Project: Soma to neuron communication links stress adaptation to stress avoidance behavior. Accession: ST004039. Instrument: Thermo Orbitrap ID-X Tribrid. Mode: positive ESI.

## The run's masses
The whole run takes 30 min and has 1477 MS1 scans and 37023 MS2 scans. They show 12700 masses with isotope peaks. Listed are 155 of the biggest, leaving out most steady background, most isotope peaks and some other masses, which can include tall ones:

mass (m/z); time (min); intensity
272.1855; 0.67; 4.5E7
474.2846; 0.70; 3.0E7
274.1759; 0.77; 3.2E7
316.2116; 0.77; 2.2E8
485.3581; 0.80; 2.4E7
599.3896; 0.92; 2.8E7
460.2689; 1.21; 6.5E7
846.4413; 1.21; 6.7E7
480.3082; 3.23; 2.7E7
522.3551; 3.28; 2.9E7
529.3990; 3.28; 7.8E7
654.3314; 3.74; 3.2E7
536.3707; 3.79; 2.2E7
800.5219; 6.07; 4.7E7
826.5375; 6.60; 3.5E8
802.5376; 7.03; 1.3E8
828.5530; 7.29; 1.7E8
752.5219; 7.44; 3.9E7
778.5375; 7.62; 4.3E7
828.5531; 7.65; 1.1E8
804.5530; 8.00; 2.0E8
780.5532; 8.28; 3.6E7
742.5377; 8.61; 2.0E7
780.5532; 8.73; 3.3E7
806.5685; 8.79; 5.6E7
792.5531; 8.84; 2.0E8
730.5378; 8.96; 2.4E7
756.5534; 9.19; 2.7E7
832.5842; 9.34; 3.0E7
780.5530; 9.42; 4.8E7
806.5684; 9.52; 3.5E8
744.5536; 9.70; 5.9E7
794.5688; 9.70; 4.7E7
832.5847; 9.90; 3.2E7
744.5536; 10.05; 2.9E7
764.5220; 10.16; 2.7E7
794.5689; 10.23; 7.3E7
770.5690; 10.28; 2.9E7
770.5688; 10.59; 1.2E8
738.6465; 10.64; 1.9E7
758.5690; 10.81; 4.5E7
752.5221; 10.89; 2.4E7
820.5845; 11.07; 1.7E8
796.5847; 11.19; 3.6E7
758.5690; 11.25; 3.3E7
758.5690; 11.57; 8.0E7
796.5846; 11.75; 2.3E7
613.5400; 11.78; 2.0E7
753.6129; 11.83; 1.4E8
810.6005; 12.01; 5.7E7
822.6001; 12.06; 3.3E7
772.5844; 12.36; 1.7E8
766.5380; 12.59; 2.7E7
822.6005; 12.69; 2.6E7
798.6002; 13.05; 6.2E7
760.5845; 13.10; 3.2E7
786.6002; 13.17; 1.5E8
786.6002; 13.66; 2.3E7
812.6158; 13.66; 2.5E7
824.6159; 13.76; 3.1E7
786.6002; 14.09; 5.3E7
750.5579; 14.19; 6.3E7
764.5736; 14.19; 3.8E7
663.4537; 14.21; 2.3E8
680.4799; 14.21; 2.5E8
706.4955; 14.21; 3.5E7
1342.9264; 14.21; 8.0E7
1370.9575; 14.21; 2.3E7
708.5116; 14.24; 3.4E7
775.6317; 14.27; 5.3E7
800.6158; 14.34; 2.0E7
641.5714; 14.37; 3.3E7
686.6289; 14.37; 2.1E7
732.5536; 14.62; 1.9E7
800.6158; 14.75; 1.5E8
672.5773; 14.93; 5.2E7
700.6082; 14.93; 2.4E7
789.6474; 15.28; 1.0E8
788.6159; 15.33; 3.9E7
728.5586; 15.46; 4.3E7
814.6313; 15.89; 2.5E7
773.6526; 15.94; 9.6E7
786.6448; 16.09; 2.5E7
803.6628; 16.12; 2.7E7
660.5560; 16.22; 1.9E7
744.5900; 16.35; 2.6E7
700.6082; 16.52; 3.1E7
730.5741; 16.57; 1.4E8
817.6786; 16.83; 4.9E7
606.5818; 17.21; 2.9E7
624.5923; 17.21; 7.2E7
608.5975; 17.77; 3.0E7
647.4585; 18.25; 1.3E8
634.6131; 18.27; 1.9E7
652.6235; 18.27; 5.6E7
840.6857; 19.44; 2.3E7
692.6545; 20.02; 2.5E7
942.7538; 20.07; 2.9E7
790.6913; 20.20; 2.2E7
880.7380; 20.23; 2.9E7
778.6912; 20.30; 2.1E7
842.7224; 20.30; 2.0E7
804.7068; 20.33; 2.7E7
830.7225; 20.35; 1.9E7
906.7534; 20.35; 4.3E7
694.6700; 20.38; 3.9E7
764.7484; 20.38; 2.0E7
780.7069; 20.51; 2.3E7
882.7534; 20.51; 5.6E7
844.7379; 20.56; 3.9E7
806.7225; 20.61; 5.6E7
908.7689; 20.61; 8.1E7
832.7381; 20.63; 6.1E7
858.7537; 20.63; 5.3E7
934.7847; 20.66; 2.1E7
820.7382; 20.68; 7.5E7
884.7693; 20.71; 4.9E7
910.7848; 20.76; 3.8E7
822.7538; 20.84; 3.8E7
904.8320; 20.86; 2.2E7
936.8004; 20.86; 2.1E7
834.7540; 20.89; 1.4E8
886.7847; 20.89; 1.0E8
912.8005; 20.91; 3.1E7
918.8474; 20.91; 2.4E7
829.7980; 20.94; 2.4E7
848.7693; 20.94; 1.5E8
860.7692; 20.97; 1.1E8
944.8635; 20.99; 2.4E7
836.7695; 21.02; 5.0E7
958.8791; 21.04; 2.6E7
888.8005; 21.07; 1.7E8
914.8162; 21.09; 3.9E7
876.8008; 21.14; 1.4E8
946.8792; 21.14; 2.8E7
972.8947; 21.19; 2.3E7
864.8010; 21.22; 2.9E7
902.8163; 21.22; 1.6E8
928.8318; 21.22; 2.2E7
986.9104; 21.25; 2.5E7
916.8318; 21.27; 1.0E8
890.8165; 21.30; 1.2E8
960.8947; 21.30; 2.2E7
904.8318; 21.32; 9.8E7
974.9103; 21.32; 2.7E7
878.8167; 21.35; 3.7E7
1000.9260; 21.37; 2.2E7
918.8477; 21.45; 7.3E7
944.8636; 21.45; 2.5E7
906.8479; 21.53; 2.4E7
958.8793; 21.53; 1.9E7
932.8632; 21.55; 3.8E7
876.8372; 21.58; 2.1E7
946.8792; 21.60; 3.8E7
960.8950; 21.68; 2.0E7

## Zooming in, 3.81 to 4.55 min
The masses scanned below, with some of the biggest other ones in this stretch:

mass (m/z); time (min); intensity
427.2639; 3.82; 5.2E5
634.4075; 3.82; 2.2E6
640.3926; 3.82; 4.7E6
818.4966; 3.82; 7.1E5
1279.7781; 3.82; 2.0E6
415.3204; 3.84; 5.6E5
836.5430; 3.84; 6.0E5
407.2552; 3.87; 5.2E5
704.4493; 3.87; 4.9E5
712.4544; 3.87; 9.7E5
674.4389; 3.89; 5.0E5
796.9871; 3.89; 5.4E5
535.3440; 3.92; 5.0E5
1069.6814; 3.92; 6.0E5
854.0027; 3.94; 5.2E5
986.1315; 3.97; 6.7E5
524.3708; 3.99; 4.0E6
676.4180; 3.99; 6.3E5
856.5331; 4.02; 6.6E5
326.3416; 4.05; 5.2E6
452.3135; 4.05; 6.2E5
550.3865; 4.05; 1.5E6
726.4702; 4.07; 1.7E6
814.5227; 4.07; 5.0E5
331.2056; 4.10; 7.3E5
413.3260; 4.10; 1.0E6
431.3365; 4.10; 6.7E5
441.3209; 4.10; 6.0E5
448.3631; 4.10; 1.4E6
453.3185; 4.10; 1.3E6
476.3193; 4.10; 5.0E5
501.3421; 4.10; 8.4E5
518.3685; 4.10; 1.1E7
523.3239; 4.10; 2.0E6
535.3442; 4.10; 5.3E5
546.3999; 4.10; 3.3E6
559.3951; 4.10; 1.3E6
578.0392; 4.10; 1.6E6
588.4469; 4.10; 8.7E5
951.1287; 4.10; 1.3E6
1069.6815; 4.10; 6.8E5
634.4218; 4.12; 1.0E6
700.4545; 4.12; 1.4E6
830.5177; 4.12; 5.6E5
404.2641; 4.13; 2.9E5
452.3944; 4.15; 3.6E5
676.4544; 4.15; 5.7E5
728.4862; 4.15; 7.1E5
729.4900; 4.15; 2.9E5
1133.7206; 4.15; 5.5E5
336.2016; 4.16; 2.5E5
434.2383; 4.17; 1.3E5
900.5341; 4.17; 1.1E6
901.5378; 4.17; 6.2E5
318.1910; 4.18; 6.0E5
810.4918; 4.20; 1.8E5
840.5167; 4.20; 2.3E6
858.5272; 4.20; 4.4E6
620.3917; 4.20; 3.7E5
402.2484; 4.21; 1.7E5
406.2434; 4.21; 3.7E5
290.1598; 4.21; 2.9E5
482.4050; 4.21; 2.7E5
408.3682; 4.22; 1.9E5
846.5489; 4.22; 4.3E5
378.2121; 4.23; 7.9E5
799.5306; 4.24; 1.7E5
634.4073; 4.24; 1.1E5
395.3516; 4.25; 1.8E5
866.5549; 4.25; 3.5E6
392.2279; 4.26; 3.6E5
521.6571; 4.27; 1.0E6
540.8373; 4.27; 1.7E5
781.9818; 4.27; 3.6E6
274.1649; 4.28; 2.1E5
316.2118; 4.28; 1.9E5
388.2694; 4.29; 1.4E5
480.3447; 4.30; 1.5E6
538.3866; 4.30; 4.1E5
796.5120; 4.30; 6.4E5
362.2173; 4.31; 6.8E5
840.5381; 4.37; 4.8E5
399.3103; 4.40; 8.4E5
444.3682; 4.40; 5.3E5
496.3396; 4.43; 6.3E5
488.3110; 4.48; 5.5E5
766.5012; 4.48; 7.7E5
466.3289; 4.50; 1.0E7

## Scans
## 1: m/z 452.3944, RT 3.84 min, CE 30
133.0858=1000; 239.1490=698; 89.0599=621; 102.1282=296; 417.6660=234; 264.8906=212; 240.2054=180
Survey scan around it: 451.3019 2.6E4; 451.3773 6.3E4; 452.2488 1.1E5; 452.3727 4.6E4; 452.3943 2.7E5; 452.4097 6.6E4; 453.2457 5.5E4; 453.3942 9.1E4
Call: Ion formula C24H54NO6+; adduct and structure open. Confidence 0.99. Class: Organooxygen compounds.
Fragment ions: 239.1490 C10H23O6+

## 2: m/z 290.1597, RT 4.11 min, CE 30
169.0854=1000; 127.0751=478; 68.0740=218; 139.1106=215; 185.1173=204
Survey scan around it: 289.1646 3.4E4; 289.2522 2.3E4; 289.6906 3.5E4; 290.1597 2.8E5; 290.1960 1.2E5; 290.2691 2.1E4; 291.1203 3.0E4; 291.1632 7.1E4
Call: Ion formula C13H24NO6+; adduct and structure open. Confidence 0.92.
Fragment ions: 127.0751 C7H11O2+; 139.1106 C9H15O+; 169.0854 C9H13O3+; 185.1173 C10H17O3+

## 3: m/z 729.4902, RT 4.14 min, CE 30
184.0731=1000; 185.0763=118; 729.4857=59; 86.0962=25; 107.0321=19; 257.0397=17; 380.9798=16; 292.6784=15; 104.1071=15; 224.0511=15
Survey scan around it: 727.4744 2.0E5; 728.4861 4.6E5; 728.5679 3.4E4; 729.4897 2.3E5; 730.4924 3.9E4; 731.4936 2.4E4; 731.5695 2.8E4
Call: A weak lead: PS O-33:4, C39H70NO9P, [M+H]+. The selected precursor is its M+1 isotope peak. Confidence 0.55.

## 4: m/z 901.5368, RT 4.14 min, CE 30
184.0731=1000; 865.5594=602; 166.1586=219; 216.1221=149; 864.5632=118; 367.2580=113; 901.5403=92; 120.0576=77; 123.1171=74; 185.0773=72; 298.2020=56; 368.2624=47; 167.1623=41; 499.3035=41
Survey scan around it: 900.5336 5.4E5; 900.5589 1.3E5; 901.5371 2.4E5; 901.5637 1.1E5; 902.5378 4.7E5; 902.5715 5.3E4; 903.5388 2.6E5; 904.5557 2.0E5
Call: Losses from the precursor: HCl to 865.5594. Small ions: 166.1586 C11H20N+.

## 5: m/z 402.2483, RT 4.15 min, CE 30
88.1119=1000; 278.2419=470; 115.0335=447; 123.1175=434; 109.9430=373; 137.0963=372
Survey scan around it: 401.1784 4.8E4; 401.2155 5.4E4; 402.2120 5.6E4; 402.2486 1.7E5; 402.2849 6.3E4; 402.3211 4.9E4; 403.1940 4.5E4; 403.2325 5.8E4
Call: Ion formula probably C20H36NO7+. A better scan would help confirm this. Confidence 0.83. The spectrum may be mixed.
Fragment ions: 88.1119 C5H14N+; 123.1175 C9H15+; 137.0963 C9H13O+

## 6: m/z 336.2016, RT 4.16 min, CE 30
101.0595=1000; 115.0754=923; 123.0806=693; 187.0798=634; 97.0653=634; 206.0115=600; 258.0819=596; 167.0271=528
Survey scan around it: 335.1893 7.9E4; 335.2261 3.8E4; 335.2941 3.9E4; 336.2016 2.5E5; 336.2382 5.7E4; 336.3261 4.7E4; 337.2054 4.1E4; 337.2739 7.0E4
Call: Ion formula C15H30NO7+; adduct and structure open. Another ion of the same compound would help confirm this. Confidence 0.91.
Fragment ions: 97.0653 C6H9O+; 101.0595 C5H9O2+; 115.0754 C6H11O2+; 123.0806 C8H11O+

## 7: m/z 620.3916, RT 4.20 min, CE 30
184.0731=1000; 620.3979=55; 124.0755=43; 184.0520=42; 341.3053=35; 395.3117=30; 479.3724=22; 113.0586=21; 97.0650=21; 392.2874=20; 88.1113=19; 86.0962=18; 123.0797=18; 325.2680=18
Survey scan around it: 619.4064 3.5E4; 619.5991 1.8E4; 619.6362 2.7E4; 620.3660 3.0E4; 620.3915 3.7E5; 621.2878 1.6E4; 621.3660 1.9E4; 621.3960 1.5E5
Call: Ion formula probably C31H59NO9P+.
Fragment ions: 124.0755 C7H10NO+; 184.0731 C5H15NO4P+; 620.3979 C31H59NO9P+ (precursor)

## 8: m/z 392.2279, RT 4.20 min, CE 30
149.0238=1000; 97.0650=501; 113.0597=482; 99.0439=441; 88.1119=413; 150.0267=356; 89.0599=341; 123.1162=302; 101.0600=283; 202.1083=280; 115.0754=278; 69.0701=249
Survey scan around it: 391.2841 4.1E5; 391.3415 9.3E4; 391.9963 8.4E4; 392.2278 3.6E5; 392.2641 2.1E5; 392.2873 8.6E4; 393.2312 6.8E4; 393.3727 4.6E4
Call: Ion formula probably C18H34NO8+. A better scan would help confirm this. Confidence 0.78. The spectrum may be mixed.
Fragment ions: 69.0701 C5H9+; 88.1119 C5H14N+; 89.0599 C4H9O2+; 97.0650 C6H9O+; 99.0439 C5H7O2+; 101.0600 C5H9O2+; 113.0597 C6H9O2+; 115.0754 C6H11O2+; 123.1162 C9H15+; 149.0238 C8H5O3+

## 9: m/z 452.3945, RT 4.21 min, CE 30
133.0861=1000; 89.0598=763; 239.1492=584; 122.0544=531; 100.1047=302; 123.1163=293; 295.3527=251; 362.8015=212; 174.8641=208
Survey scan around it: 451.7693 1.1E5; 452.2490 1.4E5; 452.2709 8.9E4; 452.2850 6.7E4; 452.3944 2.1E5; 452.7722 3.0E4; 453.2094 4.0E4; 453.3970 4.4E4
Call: Ion formula probably C24H54NO6+. Confidence 0.55. The spectrum may be mixed.
Possible structures for C24H50O6 [M+NH4]+ (probability): CCCCCCCCCCCCCCOCCOCCOCCOCCOCCO 22%; none of these 78%
Fragment ions: 123.1163 C9H15+; 239.1492 C10H23O6+

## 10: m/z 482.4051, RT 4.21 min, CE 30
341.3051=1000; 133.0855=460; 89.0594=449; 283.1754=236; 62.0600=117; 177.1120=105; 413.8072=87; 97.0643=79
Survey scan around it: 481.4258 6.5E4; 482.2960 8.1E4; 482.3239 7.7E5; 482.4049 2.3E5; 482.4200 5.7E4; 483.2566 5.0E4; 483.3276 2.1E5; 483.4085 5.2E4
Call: Likely formula C25H52O7 ([M+NH4]+, ion C25H56NO7+). Confidence 0.82. The spectrum may be mixed.
Fragment ions: 97.0643 C6H9O+; 283.1754 C12H27O7+

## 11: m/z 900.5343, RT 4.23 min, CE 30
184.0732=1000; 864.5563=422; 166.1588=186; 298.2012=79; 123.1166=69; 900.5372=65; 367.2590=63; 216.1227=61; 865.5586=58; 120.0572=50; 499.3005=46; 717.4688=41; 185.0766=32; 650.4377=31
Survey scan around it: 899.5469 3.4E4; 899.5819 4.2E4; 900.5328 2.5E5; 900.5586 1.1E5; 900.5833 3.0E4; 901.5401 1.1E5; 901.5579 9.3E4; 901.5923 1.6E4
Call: Losses from the precursor: HCl to 864.5563. Small ions: 166.1588 C11H20N+, 123.1166 C9H15+.

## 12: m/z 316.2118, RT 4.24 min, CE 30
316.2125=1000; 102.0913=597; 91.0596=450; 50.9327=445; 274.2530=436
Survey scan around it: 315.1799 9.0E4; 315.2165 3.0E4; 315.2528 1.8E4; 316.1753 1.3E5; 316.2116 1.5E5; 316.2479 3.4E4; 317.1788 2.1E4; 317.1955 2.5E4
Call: Ion formula C16H30NO5+; adduct and structure open. A better scan would help confirm this. The spectrum may be mixed.

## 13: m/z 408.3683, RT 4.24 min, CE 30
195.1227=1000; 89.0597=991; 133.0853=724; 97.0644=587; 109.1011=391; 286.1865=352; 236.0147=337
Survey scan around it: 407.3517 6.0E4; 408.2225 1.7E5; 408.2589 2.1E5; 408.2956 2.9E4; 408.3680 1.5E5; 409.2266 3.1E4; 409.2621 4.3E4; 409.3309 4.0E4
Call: Likely formula C22H46O5 ([M+NH4]+, ion C22H50NO5+). Confidence 0.79. Class: Organooxygen compounds. The spectrum may be mixed.
Possible structures for C22H46O5 [M+NH4]+ (probability): 2-[2-[2-(2-tetradecoxyethoxy)ethoxy]ethoxy]ethanol, CCCCCCCCCCCCCCOCCOCCOCCOCCO 29%; CCCCCCCCCCCCC(C)OCCOCCOCCOCCO (in silico) 3%; none of these 68%
Fragment ions: 97.0644 C6H9O+; 109.1011 C8H13+; 195.1227 C8H19O5+

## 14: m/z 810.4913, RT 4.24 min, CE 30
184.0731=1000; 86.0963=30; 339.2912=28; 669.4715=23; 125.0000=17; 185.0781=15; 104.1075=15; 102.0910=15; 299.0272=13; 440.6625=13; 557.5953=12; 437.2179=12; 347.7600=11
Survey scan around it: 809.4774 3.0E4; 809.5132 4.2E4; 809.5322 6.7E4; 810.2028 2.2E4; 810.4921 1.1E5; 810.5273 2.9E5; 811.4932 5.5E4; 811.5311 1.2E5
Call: A weak lead: PS 37:6;O, C43H72NO11P, [M+H]+. Confidence 0.60. The spectrum may be mixed.
Fragment ions: 184.0731 C5H15NO4P+

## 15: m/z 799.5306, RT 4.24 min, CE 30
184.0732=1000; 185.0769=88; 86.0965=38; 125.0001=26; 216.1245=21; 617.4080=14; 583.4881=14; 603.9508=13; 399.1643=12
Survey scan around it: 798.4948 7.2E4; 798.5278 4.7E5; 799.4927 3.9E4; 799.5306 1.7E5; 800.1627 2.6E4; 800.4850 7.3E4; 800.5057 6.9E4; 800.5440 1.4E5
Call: Likely formula C43H76NO10P ([M+H]+, ion C43H77NO10P+). Confidence 0.81. Class: Glycerophospholipids. The selected precursor is its M+1 isotope peak.

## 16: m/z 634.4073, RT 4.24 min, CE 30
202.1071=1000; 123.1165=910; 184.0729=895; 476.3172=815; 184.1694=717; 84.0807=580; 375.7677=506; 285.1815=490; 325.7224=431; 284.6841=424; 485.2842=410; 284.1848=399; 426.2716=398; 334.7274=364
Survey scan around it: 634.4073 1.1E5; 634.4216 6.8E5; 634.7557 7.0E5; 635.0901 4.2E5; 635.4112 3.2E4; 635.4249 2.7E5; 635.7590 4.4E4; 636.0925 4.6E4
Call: Ion formula probably C32H61NO9P+. A better scan would help confirm this. Confidence 0.73. The spectrum may be mixed.
Fragment ions: 84.0807 C5H10N+; 123.1165 C9H15+; 184.0729 C5H15NO4P+; 184.1694 C11H22NO+; 202.1071 C9H16NO4+; 284.1848 C15H26NO4+; 285.1815 C12H30O5P+

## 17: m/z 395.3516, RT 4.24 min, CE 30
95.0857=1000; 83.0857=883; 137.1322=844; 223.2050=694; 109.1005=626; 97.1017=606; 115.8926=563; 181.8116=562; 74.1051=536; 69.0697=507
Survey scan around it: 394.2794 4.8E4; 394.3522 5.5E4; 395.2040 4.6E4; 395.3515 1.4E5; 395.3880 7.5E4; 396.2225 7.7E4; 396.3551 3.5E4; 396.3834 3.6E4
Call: Ion formula C25H47O3+; adduct and structure open. Confidence 0.97.
Fragment ions: 69.0697 C5H9+; 83.0857 C6H11+; 95.0857 C7H11+; 97.1017 C7H13+; 109.1005 C8H13+; 137.1322 C10H17+; 223.2050 C15H27O+

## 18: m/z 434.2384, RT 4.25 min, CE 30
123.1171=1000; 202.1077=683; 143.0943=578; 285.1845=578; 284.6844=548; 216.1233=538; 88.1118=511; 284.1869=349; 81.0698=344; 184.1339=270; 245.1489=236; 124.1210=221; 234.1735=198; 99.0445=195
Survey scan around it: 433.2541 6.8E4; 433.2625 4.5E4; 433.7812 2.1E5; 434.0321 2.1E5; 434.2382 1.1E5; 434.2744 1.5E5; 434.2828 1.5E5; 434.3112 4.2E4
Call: Small ions: 88.1118 C5H14N+, 81.0698 C6H9+. The spectrum may be mixed.

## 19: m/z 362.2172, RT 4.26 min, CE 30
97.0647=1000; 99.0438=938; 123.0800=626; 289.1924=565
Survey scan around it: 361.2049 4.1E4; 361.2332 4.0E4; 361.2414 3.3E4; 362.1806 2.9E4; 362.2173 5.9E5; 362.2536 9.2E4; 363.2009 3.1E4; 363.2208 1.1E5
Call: Likely formula C17H28O7 ([M+NH4]+, ion C17H32NO7+). A better scan would help confirm this. Confidence 0.75.
Fragment ions: 97.0647 C6H9O+; 99.0438 C5H7O2+; 123.0800 C8H11O+

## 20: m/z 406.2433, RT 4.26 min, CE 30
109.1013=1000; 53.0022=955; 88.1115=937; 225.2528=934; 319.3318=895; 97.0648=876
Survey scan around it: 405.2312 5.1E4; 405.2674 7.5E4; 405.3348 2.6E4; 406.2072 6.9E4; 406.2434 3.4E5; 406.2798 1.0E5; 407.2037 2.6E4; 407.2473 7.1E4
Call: Ion formula probably C19H36NO8+. A better scan would help confirm this. Confidence 0.75.
Fragment ions: 53.0022 C3HO+; 97.0648 C6H9O+; 109.1013 C8H13+

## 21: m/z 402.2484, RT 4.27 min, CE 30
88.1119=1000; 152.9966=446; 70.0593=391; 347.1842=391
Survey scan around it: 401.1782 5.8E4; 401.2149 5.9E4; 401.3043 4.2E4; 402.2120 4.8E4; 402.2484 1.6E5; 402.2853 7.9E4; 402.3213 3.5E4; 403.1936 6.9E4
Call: Ion formula probably C20H36NO7+. A better scan would help confirm this. Some main peaks are unassigned, so the spectrum may be mixed.

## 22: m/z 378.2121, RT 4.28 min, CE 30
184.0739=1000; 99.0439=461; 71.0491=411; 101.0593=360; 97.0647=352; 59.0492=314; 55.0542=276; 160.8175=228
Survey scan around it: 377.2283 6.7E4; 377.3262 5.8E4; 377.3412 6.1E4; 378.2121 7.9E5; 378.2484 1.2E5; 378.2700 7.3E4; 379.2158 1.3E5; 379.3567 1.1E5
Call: Small ions: 101.0593 C5H9O2+, 99.0439 C5H7O2+, 97.0647 C6H9O+, 71.0491 C4H7O+, 59.0492 C3H7O+, 55.0542 C4H7+.

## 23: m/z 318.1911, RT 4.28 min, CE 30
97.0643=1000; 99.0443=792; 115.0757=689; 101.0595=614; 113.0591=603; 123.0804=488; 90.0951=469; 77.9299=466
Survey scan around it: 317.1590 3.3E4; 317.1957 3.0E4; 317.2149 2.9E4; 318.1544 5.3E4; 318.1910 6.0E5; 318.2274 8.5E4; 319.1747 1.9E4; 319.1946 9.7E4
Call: Ion formula probably C15H28NO6+. Confidence 0.87.
Fragment ions: 97.0643 C6H9O+; 99.0443 C5H7O2+; 101.0595 C5H9O2+; 113.0591 C6H9O2+; 115.0757 C6H11O2+; 123.0804 C8H11O+

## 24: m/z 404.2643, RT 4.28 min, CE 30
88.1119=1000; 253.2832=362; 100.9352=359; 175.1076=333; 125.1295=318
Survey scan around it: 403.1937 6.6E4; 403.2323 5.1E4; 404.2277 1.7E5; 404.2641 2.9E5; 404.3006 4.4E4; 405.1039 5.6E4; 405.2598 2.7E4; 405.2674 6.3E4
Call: Ion formula probably C20H38NO7+. A better scan would help confirm this. Some main peaks are unassigned, so the spectrum may be mixed.

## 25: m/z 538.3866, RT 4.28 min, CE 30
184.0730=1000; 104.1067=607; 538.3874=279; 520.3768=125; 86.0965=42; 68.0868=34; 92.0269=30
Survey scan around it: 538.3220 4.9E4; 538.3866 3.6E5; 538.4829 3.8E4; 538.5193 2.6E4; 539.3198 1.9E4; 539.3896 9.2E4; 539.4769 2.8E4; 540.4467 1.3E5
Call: Lipid: LPC 19:0 (C27H56NO7P, [M+H]+).
Fragment ions: 86.0965 C5H12N+; 104.1067 C5H14NO+; 184.0730 C5H15NO4P+; 538.3874 C27H57NO7P+ (precursor)

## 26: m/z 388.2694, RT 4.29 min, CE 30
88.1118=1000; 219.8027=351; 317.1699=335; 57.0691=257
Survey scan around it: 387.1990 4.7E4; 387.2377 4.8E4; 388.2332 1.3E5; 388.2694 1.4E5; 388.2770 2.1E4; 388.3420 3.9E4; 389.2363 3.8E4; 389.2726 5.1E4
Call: Ion formula probably C20H38NO6+. A better scan would help confirm this. Confidence 0.89. The spectrum may be mixed.
Fragment ions: 57.0691 C4H9+; 88.1118 C5H14N+

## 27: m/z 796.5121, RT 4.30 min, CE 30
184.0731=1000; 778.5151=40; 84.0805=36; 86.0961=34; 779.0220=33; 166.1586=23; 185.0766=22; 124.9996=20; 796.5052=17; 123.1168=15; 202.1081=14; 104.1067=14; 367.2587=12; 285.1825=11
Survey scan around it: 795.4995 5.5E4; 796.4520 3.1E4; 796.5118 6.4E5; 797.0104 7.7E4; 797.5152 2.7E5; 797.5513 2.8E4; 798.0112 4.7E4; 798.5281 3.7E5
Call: Ion formula C43H75NO10P+; adduct and structure open. Confidence 0.98. Class: Glycerophospholipids.
Possible structures for C43H75NO10P [M]+ (probability): CCCc1cc(C)c(CCCCCCCCC(=O)OCC(COP(=O)(O)OCC[N+](C)(C)C)OC(=O)CCCCCCCCc2oc(CCC)c(C)c2C)o1 (in silico) 6%; CCCc1cc(C)c(CCCCCCCCC(=O)OC(COC(=O)CCCCCCCCc2oc(CCC)c(C)c2C)COP(=O)(O)OCC[N+](C)(C)C)o1 (in silico) 5%; none of these 89%
Fragment ions: 184.0731 C5H15NO4P+; 796.5052 C43H75NO10P+ (precursor)

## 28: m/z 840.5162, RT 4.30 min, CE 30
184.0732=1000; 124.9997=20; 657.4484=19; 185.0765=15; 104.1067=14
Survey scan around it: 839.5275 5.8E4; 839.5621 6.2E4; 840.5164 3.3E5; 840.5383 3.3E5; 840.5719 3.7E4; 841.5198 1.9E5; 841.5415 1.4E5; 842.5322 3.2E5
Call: Ion formula probably C46H76NNaO9P+. Another ion of the same compound would help confirm this. Confidence 0.73. The spectrum may be mixed.

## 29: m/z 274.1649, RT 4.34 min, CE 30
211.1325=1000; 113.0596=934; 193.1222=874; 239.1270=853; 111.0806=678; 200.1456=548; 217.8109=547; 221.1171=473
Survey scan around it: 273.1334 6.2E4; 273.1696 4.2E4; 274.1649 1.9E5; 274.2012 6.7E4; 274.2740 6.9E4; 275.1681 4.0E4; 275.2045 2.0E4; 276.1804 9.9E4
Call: Likely formula C13H20O5 ([M+NH4]+, ion C13H24NO5+). Confidence 0.96.
Fragment ions: 111.0806 C7H11O+; 113.0596 C6H9O2+; 193.1222 C12H17O2+; 211.1325 C12H19O3+ loss of CH5NO2; 221.1171 C13H17O3+ loss of 2 H2O + NH3; 239.1270 C13H19O4+ loss of H2O + NH3

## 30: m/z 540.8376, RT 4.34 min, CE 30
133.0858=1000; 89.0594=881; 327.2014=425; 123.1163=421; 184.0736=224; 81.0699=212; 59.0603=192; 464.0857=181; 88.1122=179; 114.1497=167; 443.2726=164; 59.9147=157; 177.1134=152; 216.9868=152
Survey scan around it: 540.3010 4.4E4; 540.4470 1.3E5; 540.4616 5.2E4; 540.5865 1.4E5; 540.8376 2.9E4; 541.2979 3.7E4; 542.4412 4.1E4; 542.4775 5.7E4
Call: Small ions: 133.0858 C6H13O3+, 123.1163 C9H15+, 89.0594 C4H9O2+, 88.1122 C5H14N+, 81.0699 C6H9+, 59.0603 C2H7N2+. Often a marker: 133.0858 (polyethylene glycol unit), 89.0594 (polyethylene glycol unit); isomers are possible. The spectrum may be mixed.

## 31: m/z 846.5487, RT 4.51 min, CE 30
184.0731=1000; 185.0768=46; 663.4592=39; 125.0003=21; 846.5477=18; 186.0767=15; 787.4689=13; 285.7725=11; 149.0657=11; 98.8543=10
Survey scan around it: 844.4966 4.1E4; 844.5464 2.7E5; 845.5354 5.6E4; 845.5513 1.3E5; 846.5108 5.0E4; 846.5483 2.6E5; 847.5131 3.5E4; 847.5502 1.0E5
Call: Ion formula probably C44H81NO12P+. Confidence 0.81.
Fragment ions: 184.0731 C5H15NO4P+; 846.5477 C44H81NO12P+ (precursor)

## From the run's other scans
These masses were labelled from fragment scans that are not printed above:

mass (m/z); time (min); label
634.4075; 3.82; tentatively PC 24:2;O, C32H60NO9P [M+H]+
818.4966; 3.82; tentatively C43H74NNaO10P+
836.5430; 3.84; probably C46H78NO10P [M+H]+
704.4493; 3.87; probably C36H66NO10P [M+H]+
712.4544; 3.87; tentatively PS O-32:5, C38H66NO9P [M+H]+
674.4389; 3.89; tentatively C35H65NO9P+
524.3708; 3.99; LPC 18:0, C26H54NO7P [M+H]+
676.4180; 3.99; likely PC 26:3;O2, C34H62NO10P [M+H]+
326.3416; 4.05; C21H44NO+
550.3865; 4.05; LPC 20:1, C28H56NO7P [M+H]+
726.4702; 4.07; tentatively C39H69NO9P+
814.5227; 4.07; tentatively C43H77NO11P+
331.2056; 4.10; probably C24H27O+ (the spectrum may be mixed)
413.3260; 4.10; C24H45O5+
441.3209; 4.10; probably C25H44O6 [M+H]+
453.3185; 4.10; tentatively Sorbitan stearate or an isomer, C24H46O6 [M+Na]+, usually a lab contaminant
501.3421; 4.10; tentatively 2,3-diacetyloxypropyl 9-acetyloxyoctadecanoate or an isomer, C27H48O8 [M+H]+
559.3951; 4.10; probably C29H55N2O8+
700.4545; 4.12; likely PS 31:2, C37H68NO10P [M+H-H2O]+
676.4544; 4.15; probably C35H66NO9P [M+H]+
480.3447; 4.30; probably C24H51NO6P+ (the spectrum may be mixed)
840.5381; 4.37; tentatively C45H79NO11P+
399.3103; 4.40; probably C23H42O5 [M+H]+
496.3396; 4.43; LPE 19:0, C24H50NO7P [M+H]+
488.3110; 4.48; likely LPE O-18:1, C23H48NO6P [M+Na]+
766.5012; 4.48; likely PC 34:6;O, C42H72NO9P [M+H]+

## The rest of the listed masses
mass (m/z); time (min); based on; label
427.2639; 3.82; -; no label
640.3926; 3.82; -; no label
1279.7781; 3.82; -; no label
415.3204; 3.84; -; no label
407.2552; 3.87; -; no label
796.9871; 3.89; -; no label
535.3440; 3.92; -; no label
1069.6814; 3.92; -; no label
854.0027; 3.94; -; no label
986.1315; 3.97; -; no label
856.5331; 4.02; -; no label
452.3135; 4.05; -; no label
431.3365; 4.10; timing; probably [M+H]+ of the molecule that gives 453.3185 (tentatively Sorbitan stearate or an isomer), usually a lab contaminant
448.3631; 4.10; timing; probably [M+NH4]+ of the molecule that gives 453.3185 (tentatively Sorbitan stearate or an isomer), usually a lab contaminant
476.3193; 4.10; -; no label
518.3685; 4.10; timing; probably [M+NH4]+ of the molecule that gives 501.3421 (C27H48O8)
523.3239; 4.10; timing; probably [M+Na]+ of the molecule that gives 501.3421 (C27H48O8)
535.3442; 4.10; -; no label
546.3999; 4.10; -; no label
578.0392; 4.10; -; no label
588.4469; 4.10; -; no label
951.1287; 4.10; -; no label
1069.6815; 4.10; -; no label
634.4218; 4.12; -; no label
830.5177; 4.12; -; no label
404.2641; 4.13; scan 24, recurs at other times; tentatively C20H38NO7+ (the spectrum may be mixed) (perhaps background, or a peak's tail)
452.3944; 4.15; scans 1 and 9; C24H54NO6+
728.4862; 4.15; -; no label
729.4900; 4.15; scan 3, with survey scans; probably an isotope peak of 728.4862
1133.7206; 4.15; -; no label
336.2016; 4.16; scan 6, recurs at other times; probably C15H30NO7+ (perhaps background, or a peak's tail)
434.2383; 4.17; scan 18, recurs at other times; no label (perhaps background, or a peak's tail)
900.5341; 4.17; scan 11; no label
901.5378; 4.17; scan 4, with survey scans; probably an isotope peak of 900.5341
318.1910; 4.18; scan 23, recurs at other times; tentatively C15H28NO6+ (perhaps background, or a peak's tail)
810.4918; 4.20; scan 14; tentatively PS 37:6;O, C43H72NO11P [M+H]+ (the spectrum may be mixed)
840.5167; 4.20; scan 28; tentatively C46H76NNaO9P+ (the spectrum may be mixed)
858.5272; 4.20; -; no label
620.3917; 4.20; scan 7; tentatively C31H59NO9P+
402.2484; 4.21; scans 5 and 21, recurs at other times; tentatively C20H36NO7+ (the spectrum may be mixed) (perhaps background, or a peak's tail)
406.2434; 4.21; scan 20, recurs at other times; tentatively C19H36NO8+ (perhaps background, or a peak's tail)
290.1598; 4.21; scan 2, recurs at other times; C13H24NO6+ (perhaps background, or a peak's tail)
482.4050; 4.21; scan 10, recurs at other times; probably C25H52O7 [M+NH4]+ (the spectrum may be mixed) (perhaps background, or a peak's tail)
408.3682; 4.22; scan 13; probably C22H46O5 [M+NH4]+ (the spectrum may be mixed)
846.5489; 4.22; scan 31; tentatively C44H81NO12P+
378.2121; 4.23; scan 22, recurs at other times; no label (perhaps background, or a peak's tail)
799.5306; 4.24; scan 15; perhaps an isotope peak of C43H77NO10P+
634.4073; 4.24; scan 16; tentatively C32H61NO9P+ (the spectrum may be mixed)
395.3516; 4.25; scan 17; C25H47O3+
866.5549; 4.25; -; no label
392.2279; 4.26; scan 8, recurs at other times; tentatively C18H34NO8+ (the spectrum may be mixed) (perhaps background, or a peak's tail)
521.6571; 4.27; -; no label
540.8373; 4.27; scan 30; no label
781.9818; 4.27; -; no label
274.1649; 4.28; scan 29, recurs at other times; probably C13H20O5 [M+NH4]+ (perhaps background, or a peak's tail)
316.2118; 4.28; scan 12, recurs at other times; probably C16H30NO5+ (the spectrum may be mixed) (perhaps background, or a peak's tail)
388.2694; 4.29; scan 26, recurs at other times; tentatively C20H38NO6+ (the spectrum may be mixed) (perhaps background, or a peak's tail)
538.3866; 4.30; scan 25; LPC 19:0, C27H56NO7P [M+H]+
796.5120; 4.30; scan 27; C43H75NO10P+
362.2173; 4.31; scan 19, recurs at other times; probably C17H28O7 [M+NH4]+ (perhaps background, or a peak's tail)
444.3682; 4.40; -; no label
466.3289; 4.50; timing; probably [M+H]+ of the molecule that gives 488.3110 (likely LPE O-18:1)

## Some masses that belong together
- At 4.10 min, 3 masses probably come from one molecule, tentatively Sorbitan stearate or an isomer (C24H46O6), usually a lab contaminant: 453.3185 [M+Na]+, 431.3365 [M+H]+ and 448.3631 [M+NH4]+.
- At 4.10 min, 3 masses probably come from one molecule, tentatively 2,3-diacetyloxypropyl 9-acetyloxyoctadecanoate or an isomer (C27H48O8): 501.3421 [M+H]+, 523.3239 [M+Na]+ and 518.3685 [M+NH4]+.
- At 4.48 min, 2 masses probably come from one molecule, likely LPE O-18:1 (C23H48NO6P): 488.3110 [M+Na]+ and 466.3289 [M+H]+.